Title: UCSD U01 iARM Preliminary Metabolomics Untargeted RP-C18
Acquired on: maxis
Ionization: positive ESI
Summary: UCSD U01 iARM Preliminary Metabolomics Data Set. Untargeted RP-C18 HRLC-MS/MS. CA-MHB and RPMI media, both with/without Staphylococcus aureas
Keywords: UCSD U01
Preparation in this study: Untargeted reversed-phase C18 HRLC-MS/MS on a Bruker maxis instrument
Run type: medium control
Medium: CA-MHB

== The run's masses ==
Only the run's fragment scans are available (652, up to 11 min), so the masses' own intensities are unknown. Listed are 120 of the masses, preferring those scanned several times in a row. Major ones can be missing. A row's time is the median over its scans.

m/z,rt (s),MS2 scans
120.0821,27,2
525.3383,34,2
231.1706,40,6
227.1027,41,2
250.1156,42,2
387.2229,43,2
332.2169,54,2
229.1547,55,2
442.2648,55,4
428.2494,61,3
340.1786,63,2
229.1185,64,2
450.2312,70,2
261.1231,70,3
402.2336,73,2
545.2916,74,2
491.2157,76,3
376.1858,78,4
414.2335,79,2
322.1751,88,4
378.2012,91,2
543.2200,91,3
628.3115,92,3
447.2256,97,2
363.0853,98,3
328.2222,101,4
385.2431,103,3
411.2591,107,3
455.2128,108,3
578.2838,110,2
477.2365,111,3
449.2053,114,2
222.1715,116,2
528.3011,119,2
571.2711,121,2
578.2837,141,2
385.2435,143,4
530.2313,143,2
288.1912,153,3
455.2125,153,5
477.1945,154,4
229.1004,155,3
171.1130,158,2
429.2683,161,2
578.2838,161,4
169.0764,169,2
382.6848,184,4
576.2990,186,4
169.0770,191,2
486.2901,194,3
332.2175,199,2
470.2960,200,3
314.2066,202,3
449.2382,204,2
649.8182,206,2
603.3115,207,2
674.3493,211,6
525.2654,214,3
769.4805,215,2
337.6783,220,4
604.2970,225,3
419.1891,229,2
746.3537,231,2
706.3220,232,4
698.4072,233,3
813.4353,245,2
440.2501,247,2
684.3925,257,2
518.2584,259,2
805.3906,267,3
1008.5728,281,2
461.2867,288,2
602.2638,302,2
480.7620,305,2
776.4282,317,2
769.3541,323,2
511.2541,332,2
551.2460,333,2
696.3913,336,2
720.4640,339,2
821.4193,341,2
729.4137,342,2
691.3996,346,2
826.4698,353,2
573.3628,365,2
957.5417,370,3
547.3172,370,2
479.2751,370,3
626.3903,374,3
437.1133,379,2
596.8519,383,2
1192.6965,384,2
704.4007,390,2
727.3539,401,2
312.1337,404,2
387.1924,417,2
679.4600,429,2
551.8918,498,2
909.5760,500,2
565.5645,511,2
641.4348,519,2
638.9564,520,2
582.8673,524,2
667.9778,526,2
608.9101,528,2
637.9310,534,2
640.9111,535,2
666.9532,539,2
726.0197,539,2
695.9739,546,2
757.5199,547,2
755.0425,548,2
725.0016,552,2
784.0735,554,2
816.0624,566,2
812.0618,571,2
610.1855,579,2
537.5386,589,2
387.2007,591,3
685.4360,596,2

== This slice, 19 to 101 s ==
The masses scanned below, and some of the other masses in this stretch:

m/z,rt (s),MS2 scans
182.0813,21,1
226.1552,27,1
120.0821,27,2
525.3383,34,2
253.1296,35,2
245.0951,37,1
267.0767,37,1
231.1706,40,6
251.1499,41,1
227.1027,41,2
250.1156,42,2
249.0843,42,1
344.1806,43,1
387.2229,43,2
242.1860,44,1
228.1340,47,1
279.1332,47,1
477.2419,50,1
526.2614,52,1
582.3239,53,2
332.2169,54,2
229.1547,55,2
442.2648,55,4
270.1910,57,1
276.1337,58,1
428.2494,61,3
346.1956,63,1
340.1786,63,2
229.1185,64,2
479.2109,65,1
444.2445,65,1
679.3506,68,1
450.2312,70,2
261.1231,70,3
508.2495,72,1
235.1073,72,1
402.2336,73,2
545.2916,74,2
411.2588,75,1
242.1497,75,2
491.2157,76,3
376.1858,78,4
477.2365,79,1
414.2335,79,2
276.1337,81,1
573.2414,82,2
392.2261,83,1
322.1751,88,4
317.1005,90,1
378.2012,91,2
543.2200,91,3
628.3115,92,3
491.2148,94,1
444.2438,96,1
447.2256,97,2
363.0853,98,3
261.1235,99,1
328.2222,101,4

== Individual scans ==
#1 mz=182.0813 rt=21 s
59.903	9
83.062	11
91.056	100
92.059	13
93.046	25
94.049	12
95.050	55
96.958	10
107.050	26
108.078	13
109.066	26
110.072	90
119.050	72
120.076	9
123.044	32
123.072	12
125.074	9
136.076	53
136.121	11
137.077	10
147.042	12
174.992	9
C9H12NO3+; most likely C9H11NO3 as [M+H]+. No structure assigned.
Possible structures for C9H11NO3 [M+H]+ (probability):
  Tyrosine, NC(Cc1ccc(O)cc1)C(=O)O (0.12)
  3-Hydroxyphenylalanine, NC(Cc1cccc(O)c1)C(=O)O (0.06)
  o-Tyrosine, NC(Cc1ccccc1O)C(=O)O (0.05)
  something else (0.77)
Peaks:
  m/z 91.056 C7H7+ (loss of C2H5NO3)
  m/z 95.050 C6H7O+ (loss of C3H5NO2)
  m/z 107.050 C7H7O+ (loss of C2H5NO2)
  m/z 109.066 C7H9O+ (loss of C2H3NO2)
  m/z 119.050 C8H7O+ (loss of CH5NO2)
  m/z 123.044 C7H7O2+ (loss of C2H5NO)
  m/z 136.076 C8H10NO+ (loss of CH2O2)

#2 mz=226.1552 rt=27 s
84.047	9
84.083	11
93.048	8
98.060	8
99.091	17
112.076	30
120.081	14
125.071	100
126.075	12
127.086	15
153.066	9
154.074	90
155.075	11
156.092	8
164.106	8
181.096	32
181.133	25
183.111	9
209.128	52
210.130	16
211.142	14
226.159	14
C11H20N3O2+; most likely C11H19N3O2 as [M+H]+. No structure assigned. Class: Carboxylic acids and derivatives.
Possible structures for C11H19N3O2 [M+H]+ (probability):
  NCCCCC1NC(=O)C2CCCN2C1=O (0.39)
  something else (0.61)
Peaks:
  m/z 98.060 C5H8NO+
  m/z 99.091 C5H11N2+
  m/z 112.076 C6H10NO+
  m/z 120.081 C8H10N+
  m/z 125.071 C6H9N2O+
  m/z 127.086 C6H11N2O+ (loss of C5H9NO)
  m/z 153.066 C7H9N2O2+ (loss of C4H11N)
  m/z 181.133 C10H17N2O+ (loss of CH3NO)
  m/z 209.128 C11H17N2O2+ (loss of NH3)

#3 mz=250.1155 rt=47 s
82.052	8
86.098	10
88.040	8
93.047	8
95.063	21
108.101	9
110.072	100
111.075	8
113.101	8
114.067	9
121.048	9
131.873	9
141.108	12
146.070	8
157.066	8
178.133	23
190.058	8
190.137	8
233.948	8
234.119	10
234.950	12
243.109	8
C10H17N3NaO3+; most likely C10H17N3O3 as [M+Na]+. No structure assigned. Class: Carboxylic acids and derivatives. This ion alone may not settle the call.
Peaks:
  m/z 86.098 C5H12N+
  m/z 88.040 C3H6NO2+
  m/z 110.072 C5H8N3+
  m/z 114.067 C4H8N3O+
  m/z 190.058 C7H9N3NaO2+ (loss of C3H8O)

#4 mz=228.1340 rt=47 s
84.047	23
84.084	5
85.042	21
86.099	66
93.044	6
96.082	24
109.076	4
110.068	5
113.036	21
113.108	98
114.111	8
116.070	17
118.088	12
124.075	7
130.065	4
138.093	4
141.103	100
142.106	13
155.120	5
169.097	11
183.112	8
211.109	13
Comes out with scan 3, and together they fit one molecule, C10H17N3O3, as [M+Na]+ there and [M+H]+ here. So this ion is probably C10H18N3O3+.
Possible structures for C10H17N3O3 [M+H]+ (probability):
  CC(C)CC1NC(=O)C(CC(N)=O)NC1=O (0.14)
  Cordycedipeptide A, CCC(C)C1NC(=O)C(CC(N)=O)NC1=O (0.13)
  something else (0.73)
Peaks:
  m/z 86.099 C5H12N+
  m/z 93.044 C5H5N2+
  m/z 96.082 C6H10N+
  m/z 109.076 C6H9N2+
  m/z 113.036 C4H5N2O2+
  m/z 113.108 C6H13N2+
  m/z 116.070 C5H10NO2+
  m/z 118.088 C5H12NO2+
  m/z 124.075 C7H10NO+
  m/z 130.065 C9H8N+
  m/z 138.093 C8H12NO+ (loss of C2H6N2O2)
  m/z 141.103 C7H13N2O+ (loss of C3H5NO2)
  m/z 155.120 C8H15N2O+ (loss of C2H3NO2)
  m/z 169.097 C8H13N2O2+ (loss of C2H5NO)
  m/z 183.112 C9H15N2O2+ (loss of CH3NO)
  m/z 211.109 C10H15N2O3+ (loss of NH3)

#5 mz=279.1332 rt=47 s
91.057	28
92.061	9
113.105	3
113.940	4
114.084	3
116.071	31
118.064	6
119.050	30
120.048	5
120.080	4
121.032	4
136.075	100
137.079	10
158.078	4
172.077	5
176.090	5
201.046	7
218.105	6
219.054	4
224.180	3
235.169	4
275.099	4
[M+H]+ of C14H18N2O4: tyrosyl-proline, NC(Cc1ccc(O)cc1)C(=O)N1CCCC1C(=O)O, or an isomer much like it. Class: Carboxylic acids and derivatives.
Peaks:
  m/z 116.071 C5H10NO2+
  m/z 118.064 C8H8N+
  m/z 119.050 C8H7O+
  m/z 120.080 C8H10N+
  m/z 136.075 C8H10NO+
  m/z 172.077 C11H10NO+

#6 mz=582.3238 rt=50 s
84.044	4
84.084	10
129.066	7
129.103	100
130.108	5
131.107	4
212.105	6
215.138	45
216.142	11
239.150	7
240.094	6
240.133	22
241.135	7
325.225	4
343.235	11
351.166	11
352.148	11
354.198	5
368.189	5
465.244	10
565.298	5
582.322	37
C26H44N7O8+; most likely C26H43N7O8 as [M+H]+. No structure assigned. Class: Polypeptides.
Peaks:
  m/z 84.044 C4H6NO+
  m/z 129.066 C5H9N2O2+
  m/z 129.103 C6H13N2O+
  m/z 240.094 C5H14N5O6+
  m/z 354.198 C12H28N5O7+
  m/z 368.189 C11H26N7O7+
  m/z 465.244 C21H33N6O6+
  m/z 565.298 C26H41N6O8+ (loss of NH3)
  m/z 582.322 C26H44N7O8+ (precursor)

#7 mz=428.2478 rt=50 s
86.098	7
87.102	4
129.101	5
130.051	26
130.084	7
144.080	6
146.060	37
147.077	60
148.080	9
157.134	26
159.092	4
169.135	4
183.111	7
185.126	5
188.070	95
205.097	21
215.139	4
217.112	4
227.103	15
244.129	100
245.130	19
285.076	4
C19H34N5O6+; most likely C19H33N5O6 as [M+H]+. No structure assigned. Class: Polypeptides.
Possible structures for C19H33N5O6 [M+H]+ (probability):
  CC(C)CC(NC(=O)C(C)N)C(=O)N1CCCC1C(=O)NC(CCC(N)=O)C(=O)O (in silico) (0.13)
  CCC(C)C(NC(=O)C(C)N)C(=O)N1CCCC1C(=O)NC(CCC(N)=O)C(=O)O (in silico) (0.08)
  something else (0.79)
Peaks:
  m/z 86.098 C5H12N+
  m/z 130.051 C5H8NO3+
  m/z 144.080 C10H10N+
  m/z 146.060 C9H8NO+
  m/z 147.077 C5H11N2O3+
  m/z 157.134 C8H17N2O+
  m/z 159.092 C10H11N2+
  m/z 183.111 C4H15N4O4+
  m/z 188.070 C11H10NO2+
  m/z 205.097 C11H13N2O2+
  m/z 215.139 C10H19N2O3+
  m/z 227.103 C10H15N2O4+
  m/z 244.129 C10H18N3O4+

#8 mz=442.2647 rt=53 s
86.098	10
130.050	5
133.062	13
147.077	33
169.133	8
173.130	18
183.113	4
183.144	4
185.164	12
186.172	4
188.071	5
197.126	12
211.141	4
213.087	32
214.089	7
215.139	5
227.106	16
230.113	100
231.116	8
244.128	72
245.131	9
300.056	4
C20H36N5O6+; most likely C20H35N5O6 as [M+H]+. No structure assigned.
Possible structures for C20H35N5O6 [M+H]+ (probability):
  CCC(C)C(N)C(=O)NC(C(=O)N1CCCC1C(=O)NC(CC(N)=O)C(=O)O)C(C)C (in silico) (0.08)
  CC(C)CC(N)C(=O)NC(C(=O)N1CCCC1C(=O)NC(CC(N)=O)C(=O)O)C(C)C (in silico) (0.04)
  something else (0.88)
Peaks:
  m/z 86.098 C5H12N+
  m/z 130.050 C5H8NO3+
  m/z 133.062 C4H9N2O3+
  m/z 147.077 C5H11N2O3+
  m/z 173.130 C8H17N2O2+
  m/z 183.113 C9H15N2O2+
  m/z 186.172 C8H20N5+
  m/z 188.071 C11H10NO2+
  m/z 197.126 C5H17N4O4+
  m/z 211.141 C6H19N4O4+
  m/z 213.087 C9H13N2O4+
  m/z 215.139 C10H19N2O3+
  m/z 230.113 C9H16N3O4+

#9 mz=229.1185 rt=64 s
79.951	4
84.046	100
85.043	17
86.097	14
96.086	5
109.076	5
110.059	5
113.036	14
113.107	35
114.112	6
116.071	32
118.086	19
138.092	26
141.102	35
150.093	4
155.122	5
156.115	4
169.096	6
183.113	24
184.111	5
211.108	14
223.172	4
Composition C10H17N2O4+; not identified further. Class: Carboxylic acids and derivatives.
Possible structures for C10H16N2O4 [M+H]+ (probability):
  3-(3,6-dioxo-5-propan-2-ylpiperazin-2-yl)propanoic acid, CC(C)C1NC(=O)C(CCC(=O)O)NC1=O (0.19)
  Pyroglutamylvaline, CC(C)C(NC(=O)C1CCC(=O)N1)C(=O)O (0.13)
  something else (0.68)
Peaks:
  m/z 84.046 C4H6NO+
  m/z 86.097 C5H12N+
  m/z 109.076 C6H9N2+
  m/z 110.059 C6H8NO+
  m/z 113.036 C4H5N2O2+
  m/z 113.107 C6H13N2+
  m/z 116.071 C5H10NO2+
  m/z 118.086 C5H12NO2+
  m/z 138.092 C8H12NO+ (loss of C2H5NO3)
  m/z 141.102 C7H13N2O+ (loss of C3H4O3)
  m/z 150.093 C9H12NO+ (loss of CH5NO3)
  m/z 169.096 C8H13N2O2+ (loss of C2H4O2)
  m/z 183.113 C9H15N2O2+ (loss of CH2O2)
  m/z 211.108 C10H15N2O3+ (loss of H2O)

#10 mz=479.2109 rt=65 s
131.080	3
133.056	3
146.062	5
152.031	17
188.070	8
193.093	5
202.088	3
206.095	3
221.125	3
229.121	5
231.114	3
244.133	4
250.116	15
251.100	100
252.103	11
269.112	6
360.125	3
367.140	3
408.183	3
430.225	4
Composition C20H32N4NaO8+; not identified further. Class: Carboxylic acids and derivatives. This ion alone may not settle the call.
Peaks:
  m/z 146.062 C9H8NO+
  m/z 250.116 C10H17N3NaO3+

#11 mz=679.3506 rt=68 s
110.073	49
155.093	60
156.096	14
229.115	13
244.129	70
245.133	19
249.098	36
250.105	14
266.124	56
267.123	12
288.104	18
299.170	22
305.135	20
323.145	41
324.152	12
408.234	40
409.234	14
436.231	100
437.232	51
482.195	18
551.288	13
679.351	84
C29H47N10O9+; most likely C29H46N10O9 as [M+H]+. No structure assigned. Class: Polypeptides.
Possible structures for C29H46N10O9 [M+H]+ (probability):
  CC(C)CC(NC(=O)CNC(=O)C(CCC(N)=O)NC(=O)C(N)Cc1cnc[nH]1)C(=O)N1CCCC1C(=O)NC(CCC(N)=O)C(=O)O (0.46)
  CCC(C)C(NC(=O)CNC(=O)C(CCC(N)=O)NC(=O)C(N)Cc1cnc[nH]1)C(=O)N1CCCC1C(=O)NC(CCC(N)=O)C(=O)O (in silico) (0.05)
  something else (0.49)
Peaks:
  m/z 110.073 C5H8N3+
  m/z 155.093 C6H11N4O+
  m/z 679.351 C29H47N10O9+ (precursor)

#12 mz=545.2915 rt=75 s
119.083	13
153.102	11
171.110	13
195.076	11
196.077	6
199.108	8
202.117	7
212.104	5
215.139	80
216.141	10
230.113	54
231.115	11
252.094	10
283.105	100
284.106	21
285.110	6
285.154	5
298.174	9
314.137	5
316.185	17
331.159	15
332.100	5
C23H41N6O9+; most likely C23H40N6O9 as [M+H]+. No structure assigned. Class: Carboxylic acids and derivatives.
Possible structures for C23H40N6O9 [M+H]+ (probability):
  CC(C)C(NC(=O)C1CCCN1C(=O)C(NC(=O)C(CCC(N)=O)NC(=O)C(N)C(C)O)C(C)O)C(=O)O (in silico) (0.18)
  something else (0.82)
Peaks:
  m/z 119.083 C4H11N2O2+
  m/z 153.102 C8H13N2O+
  m/z 196.077 C13H10NO+
  m/z 199.108 C9H15N2O3+
  m/z 212.104 C9H14N3O3+
  m/z 215.139 C10H19N2O3+
  m/z 230.113 C9H16N3O4+
  m/z 252.094 C6H14N5O6+
  m/z 314.137 C13H20N3O6+
  m/z 332.100 C13H18NO9+

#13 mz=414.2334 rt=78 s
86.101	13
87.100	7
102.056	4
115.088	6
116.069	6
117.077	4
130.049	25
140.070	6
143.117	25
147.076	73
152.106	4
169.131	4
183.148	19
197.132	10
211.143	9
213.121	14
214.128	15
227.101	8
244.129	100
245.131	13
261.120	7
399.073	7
C18H32N5O6+; most likely C18H31N5O6 as [M+H]+. No structure assigned. Class: Polypeptides.
Possible structures for C18H31N5O6 [M+H]+ (probability):
  CCC(C)C(NC(=O)CN)C(=O)N1CCCC1C(=O)NC(CCC(N)=O)C(=O)O (in silico) (0.11)
  CC(C)CC(NC(=O)CN)C(=O)N1CCCC1C(=O)NC(CCC(N)=O)C(=O)O (in silico) (0.10)
  something else (0.79)
Peaks:
  m/z 102.056 C4H8NO2+
  m/z 115.088 C5H11N2O+
  m/z 147.076 C5H11N2O3+
  m/z 197.132 C15H17+
  m/z 213.121 C5H17N4O5+
  m/z 227.101 C5H15N4O6+
  m/z 244.129 C10H18N3O4+
  m/z 261.120 C9H17N4O5+

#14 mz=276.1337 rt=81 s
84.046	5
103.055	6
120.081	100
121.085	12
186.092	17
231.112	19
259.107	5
Tentatively Cyclo(S-Phe-S-Gln), NC(=O)CCC1NC(=O)C(Cc2ccccc2)NC1=O or a related isomer (C14H17N3O3, [M+H]+). Class: Carboxylic acids and derivatives.
Peaks:
  m/z 84.046 C4H6NO+
  m/z 103.055 C8H7+
  m/z 120.081 C8H10N+
  m/z 186.092 C12H12NO+ (loss of C2H6N2O2)
  m/z 231.112 C13H15N2O2+ (loss of CH3NO)
  m/z 259.107 C14H15N2O3+ (loss of NH3)

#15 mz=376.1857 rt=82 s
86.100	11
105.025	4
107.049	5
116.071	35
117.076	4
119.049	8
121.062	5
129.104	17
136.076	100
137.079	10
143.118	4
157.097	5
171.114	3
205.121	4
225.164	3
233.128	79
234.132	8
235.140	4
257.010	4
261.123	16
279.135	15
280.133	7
Tentatively Pro-Tyr-Pro, O=C(NC(Cc1ccc(O)cc1)C(=O)N1CCCC1C(=O)O)C1CCCN1 or a related isomer (C19H25N3O5, [M+H]+).
Peaks:
  m/z 107.049 C7H7O+
  m/z 116.071 C5H10NO2+
  m/z 119.049 C8H7O+
  m/z 121.062 C3H9N2O3+
  m/z 129.104 C6H13N2O+
  m/z 136.076 C8H10NO+
  m/z 143.118 C7H15N2O+
  m/z 157.097 C7H13N2O2+
  m/z 233.128 C13H17N2O2+
  m/z 261.123 C14H17N2O3+
  m/z 279.135 C14H19N2O4+ (loss of C5H7NO)

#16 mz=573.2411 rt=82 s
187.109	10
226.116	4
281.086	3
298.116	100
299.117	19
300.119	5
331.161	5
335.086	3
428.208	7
Appears at about the same time as scan 14, and together they fit one molecule, C14H17N3O3, as [M+H]+ there and [2M+Na]+ here. Tentatively Cyclo(S-Phe-S-Gln), NC(=O)CCC1NC(=O)C(Cc2ccccc2)NC1=O or a related isomer (C14H17N3O3, [2M+Na]+). Class: Carboxylic acids and derivatives. This ion alone may not settle the call.

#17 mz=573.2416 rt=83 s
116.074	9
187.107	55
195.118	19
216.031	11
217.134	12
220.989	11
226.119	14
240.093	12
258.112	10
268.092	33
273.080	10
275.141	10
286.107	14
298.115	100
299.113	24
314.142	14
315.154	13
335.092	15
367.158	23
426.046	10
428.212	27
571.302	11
Comes out with scan 14, and the two masses fit one molecule, C14H17N3O3, as [M+H]+ there and [2M+Na]+ here. Tentatively Cyclo(S-Phe-S-Gln), NC(=O)CCC1NC(=O)C(Cc2ccccc2)NC1=O or a related isomer (C14H17N3O3, [2M+Na]+). Class: Carboxylic acids and derivatives. This ion alone may not settle the call.
Peaks:
  m/z 195.118 C15H15+
  m/z 240.093 C5H14N5O6+

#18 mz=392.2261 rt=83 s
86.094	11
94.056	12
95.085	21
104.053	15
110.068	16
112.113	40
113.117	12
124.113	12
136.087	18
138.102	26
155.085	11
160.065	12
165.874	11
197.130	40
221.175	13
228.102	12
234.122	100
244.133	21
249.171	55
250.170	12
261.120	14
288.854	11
By mass alone: 124.113 C8H14N+, 112.113 C7H14N+. No formula scored well. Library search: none.

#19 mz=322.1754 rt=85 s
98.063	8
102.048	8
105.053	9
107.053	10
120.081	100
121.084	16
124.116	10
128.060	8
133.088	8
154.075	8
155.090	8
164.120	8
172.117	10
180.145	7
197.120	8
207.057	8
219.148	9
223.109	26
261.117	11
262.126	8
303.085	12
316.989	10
C16H24N3O4+; most likely C16H23N3O4 as [M+H]+. No structure assigned. A better scan would help confirm this.
Peaks:
  m/z 120.081 C8H10N+
  m/z 164.120 C9H14N3+
  m/z 197.120 C11H17O3+
  m/z 223.109 C11H15N2O3+ (loss of C5H9NO)

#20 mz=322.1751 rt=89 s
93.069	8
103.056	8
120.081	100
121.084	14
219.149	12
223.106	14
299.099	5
C16H24N3O4+; most likely C16H23N3O4 as [M+H]+. No structure assigned. A better scan would help confirm this.
Peaks:
  m/z 93.069 C7H9+
  m/z 103.056 C8H7+
  m/z 120.081 C8H10N+
  m/z 219.149 C13H19N2O+

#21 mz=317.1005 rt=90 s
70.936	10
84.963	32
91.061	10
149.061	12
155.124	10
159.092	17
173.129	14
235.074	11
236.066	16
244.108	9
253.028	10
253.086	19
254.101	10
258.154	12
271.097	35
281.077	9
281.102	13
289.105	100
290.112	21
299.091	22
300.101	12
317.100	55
Precursor loses H2O to 299.091, CO to 289.105, CH2O2 to 271.097, CH2O2 + H2O to 253.086. No formula scored well. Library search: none.

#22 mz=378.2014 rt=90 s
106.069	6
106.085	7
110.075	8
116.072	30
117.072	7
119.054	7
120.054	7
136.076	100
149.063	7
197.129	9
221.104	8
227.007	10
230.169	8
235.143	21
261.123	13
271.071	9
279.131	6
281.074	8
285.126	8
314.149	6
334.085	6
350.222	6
C19H28N3O5+; most likely C19H27N3O5 as [M+H]+. No structure assigned. A better scan would help confirm this.
Possible structures for C19H27N3O5 [M+H]+ (probability):
  Tyr-Val-Pro, CC(C)C(NC(=O)C(N)Cc1ccc(O)cc1)C(=O)N1CCCC1C(=O)O (0.15)
  Val-Tyr-Pro, CC(C)C(N)C(=O)NC(Cc1ccc(O)cc1)C(=O)N1CCCC1C(=O)O (0.15)
  something else (0.70)
Peaks:
  m/z 106.085 C4H12NO2+
  m/z 116.072 C5H10NO2+
  m/z 117.072 C9H9+
  m/z 120.054 C6H6N3+
  m/z 136.076 C8H10NO+
  m/z 197.129 C10H17N2O2+
  m/z 261.123 C14H17N2O3+
  m/z 285.126 C16H17N2O3+
  m/z 314.149 C17H20N3O3+

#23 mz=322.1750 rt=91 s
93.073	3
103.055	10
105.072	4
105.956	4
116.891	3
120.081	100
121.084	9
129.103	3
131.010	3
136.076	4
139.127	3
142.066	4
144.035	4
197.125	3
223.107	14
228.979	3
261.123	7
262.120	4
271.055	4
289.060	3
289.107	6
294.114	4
C16H24N3O4+; most likely C16H23N3O4 as [M+H]+. No structure assigned. A better scan would help confirm this.
Peaks:
  m/z 103.055 C8H7+
  m/z 120.081 C8H10N+
  m/z 136.076 C8H10NO+
  m/z 223.107 C11H15N2O3+ (loss of C5H9NO)
  m/z 261.123 C14H17N2O3+ (loss of C2H7NO)

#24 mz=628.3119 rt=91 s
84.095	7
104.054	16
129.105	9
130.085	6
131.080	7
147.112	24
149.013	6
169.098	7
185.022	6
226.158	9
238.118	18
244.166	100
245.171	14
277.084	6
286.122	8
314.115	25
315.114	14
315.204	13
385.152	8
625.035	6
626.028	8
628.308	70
C27H46N7O8S+; most likely C27H45N7O8S as [M+H]+. No structure assigned. Class: Polypeptides. A better scan would help confirm this.
Possible structures for C27H45N7O8S [M+H]+ (probability):
  CSCCC(NC(=O)C(C)NC(=O)C1CCC(=O)N1)C(=O)NC(C)C(=O)N1CCCC1C(=O)NC(CCCCN)C(=O)O (in silico) (0.16)
  something else (0.84)
Peaks:
  m/z 104.054 C4H10NS+
  m/z 169.098 C8H13N2O2+
  m/z 238.118 C11H16N3O3+
  m/z 244.166 C11H22N3O3+
  m/z 628.308 C27H46N7O8S+ (precursor)

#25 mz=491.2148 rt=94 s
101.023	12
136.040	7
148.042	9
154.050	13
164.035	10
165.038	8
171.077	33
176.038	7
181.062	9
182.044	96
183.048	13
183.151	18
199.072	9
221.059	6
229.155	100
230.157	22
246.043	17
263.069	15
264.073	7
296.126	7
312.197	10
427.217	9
C20H35N4O8S+; most likely C20H34N4O8S as [M+H]+. No structure assigned. Class: Polypeptides.
Peaks:
  m/z 101.023 C4H5O3+
  m/z 136.040 C7H6NO2+
  m/z 148.042 C5H10NO2S+
  m/z 154.050 C7H8NO3+
  m/z 164.035 C8H6NO3+
  m/z 171.077 C7H11N2O3+
  m/z 176.038 C6H10NO3S+
  m/z 181.062 C8H9N2O3+
  m/z 182.044 C8H8NO4+
  m/z 183.151 C10H19N2O+
  m/z 199.072 C8H11N2O4+
  m/z 229.155 C11H21N2O3+

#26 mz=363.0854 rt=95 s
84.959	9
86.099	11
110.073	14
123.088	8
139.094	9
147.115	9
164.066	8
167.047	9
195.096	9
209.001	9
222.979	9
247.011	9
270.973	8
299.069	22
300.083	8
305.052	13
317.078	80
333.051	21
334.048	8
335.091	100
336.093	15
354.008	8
Tentative composition C21H15O6+. A better scan would help confirm this.

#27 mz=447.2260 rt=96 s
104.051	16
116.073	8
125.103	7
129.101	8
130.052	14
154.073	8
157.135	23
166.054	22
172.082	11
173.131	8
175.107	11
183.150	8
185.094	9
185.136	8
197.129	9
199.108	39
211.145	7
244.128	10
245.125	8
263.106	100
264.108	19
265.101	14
By mass alone: 116.073 C5H10NO2+. No formula scored well. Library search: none.

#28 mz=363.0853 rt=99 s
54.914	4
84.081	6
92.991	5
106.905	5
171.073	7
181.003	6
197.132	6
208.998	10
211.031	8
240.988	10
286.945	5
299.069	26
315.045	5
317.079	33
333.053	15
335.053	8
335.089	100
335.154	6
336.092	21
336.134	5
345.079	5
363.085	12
Tentative composition C21H15O6+.
Peaks:
  m/z 299.069 C20H11O3+ (loss of CH2O2 + H2O)
  m/z 317.079 C20H13O4+ (loss of CH2O2)
  m/z 335.053 C19H11O6+ (loss of C2H4)
  m/z 335.089 C20H15O5+ (loss of CO)
  m/z 345.079 C21H13O5+ (loss of H2O)
  m/z 363.085 C21H15O6+ (precursor)

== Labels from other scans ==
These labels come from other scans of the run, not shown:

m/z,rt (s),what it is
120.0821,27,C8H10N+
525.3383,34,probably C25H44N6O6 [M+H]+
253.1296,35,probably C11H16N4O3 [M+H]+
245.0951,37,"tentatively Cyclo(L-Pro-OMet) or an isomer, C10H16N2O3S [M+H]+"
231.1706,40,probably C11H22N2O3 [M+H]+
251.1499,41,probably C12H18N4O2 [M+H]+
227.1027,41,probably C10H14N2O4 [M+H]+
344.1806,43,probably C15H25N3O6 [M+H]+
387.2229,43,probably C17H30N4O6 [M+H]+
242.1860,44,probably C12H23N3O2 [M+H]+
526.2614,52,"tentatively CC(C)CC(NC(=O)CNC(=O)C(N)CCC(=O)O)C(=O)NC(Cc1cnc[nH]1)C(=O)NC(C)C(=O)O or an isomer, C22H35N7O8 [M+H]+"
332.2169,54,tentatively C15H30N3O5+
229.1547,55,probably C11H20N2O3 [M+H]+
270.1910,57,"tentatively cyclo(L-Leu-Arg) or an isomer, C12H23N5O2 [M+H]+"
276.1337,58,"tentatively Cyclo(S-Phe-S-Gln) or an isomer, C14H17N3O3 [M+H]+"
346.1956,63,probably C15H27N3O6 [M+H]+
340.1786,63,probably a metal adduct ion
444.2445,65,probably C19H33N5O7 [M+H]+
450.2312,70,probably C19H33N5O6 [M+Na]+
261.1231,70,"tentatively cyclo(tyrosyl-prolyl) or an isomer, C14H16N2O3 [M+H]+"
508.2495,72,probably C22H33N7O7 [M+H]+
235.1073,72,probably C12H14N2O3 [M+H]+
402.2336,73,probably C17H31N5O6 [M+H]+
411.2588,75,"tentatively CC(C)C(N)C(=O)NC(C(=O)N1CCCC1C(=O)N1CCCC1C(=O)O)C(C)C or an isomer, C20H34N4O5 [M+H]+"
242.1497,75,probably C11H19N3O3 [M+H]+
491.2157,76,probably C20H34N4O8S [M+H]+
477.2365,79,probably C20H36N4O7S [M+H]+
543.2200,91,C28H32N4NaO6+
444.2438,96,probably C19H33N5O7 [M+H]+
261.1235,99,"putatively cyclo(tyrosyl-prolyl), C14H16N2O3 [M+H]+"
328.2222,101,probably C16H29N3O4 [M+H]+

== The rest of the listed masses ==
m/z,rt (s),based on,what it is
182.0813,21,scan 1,probably C9H11NO3 [M+H]+
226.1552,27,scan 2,probably C11H19N3O2 [M+H]+
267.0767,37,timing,probably [M+Na]+ of the molecule that gives 245.0951 (tentatively Cyclo(L-Pro-OMet) or an isomer)
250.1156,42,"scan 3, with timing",probably [M+Na]+ of the molecule that gives 228.1340 (C10H17N3O3)
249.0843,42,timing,probably [M+Na]+ of the molecule that gives 227.1027 (C10H14N2O4)
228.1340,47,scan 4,probably C10H17N3O3 [M+H]+
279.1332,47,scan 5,"tyrosyl-proline or an isomer, C14H18N2O4 [M+H]+"
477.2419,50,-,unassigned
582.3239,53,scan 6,probably C26H43N7O8 [M+H]+
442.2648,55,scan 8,probably C20H35N5O6 [M+H]+
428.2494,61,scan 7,probably C19H33N5O6 [M+H]+
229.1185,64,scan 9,C10H17N2O4+
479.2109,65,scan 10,probably C20H32N4NaO8+
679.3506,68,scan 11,probably C29H46N10O9 [M+H]+
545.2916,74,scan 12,probably C23H40N6O9 [M+H]+
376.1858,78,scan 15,"tentatively Pro-Tyr-Pro or an isomer, C19H25N3O5 [M+H]+"
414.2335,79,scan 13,probably C18H31N5O6 [M+H]+
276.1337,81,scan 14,"tentatively Cyclo(S-Phe-S-Gln) or an isomer, C14H17N3O3 [M+H]+"
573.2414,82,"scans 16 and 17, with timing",probably [2M+Na]+ of the molecule that gives 276.1337 (tentatively Cyclo(S-Phe-S-Gln) or an isomer)
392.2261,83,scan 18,unassigned
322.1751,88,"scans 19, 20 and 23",probably C16H23N3O4 [M+H]+
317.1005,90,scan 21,unassigned
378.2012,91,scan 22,probably C19H27N3O5 [M+H]+
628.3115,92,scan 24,probably C27H45N7O8S [M+H]+
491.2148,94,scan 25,probably C20H34N4O8S [M+H]+
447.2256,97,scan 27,unassigned
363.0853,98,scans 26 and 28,tentatively C21H15O6+

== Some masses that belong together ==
- At 37 s, 2 masses probably come from one molecule, tentatively Cyclo(L-Pro-OMet) or an isomer (C10H16N2O3S): 245.0951 [M+H]+ and 267.0767 [M+Na]+.
- At 41 s, 2 masses probably come from one molecule, C10H14N2O4: 227.1027 [M+H]+ and 249.0843 [M+Na]+.
- At 47 s, 2 masses probably come from one molecule, C10H17N3O3: 228.1340 [M+H]+ and 250.1156 [M+Na]+.
- At 81 s, 2 masses probably come from one molecule, tentatively Cyclo(S-Phe-S-Gln) or an isomer (C14H17N3O3): 276.1337 [M+H]+ and 573.2414 [2M+Na]+.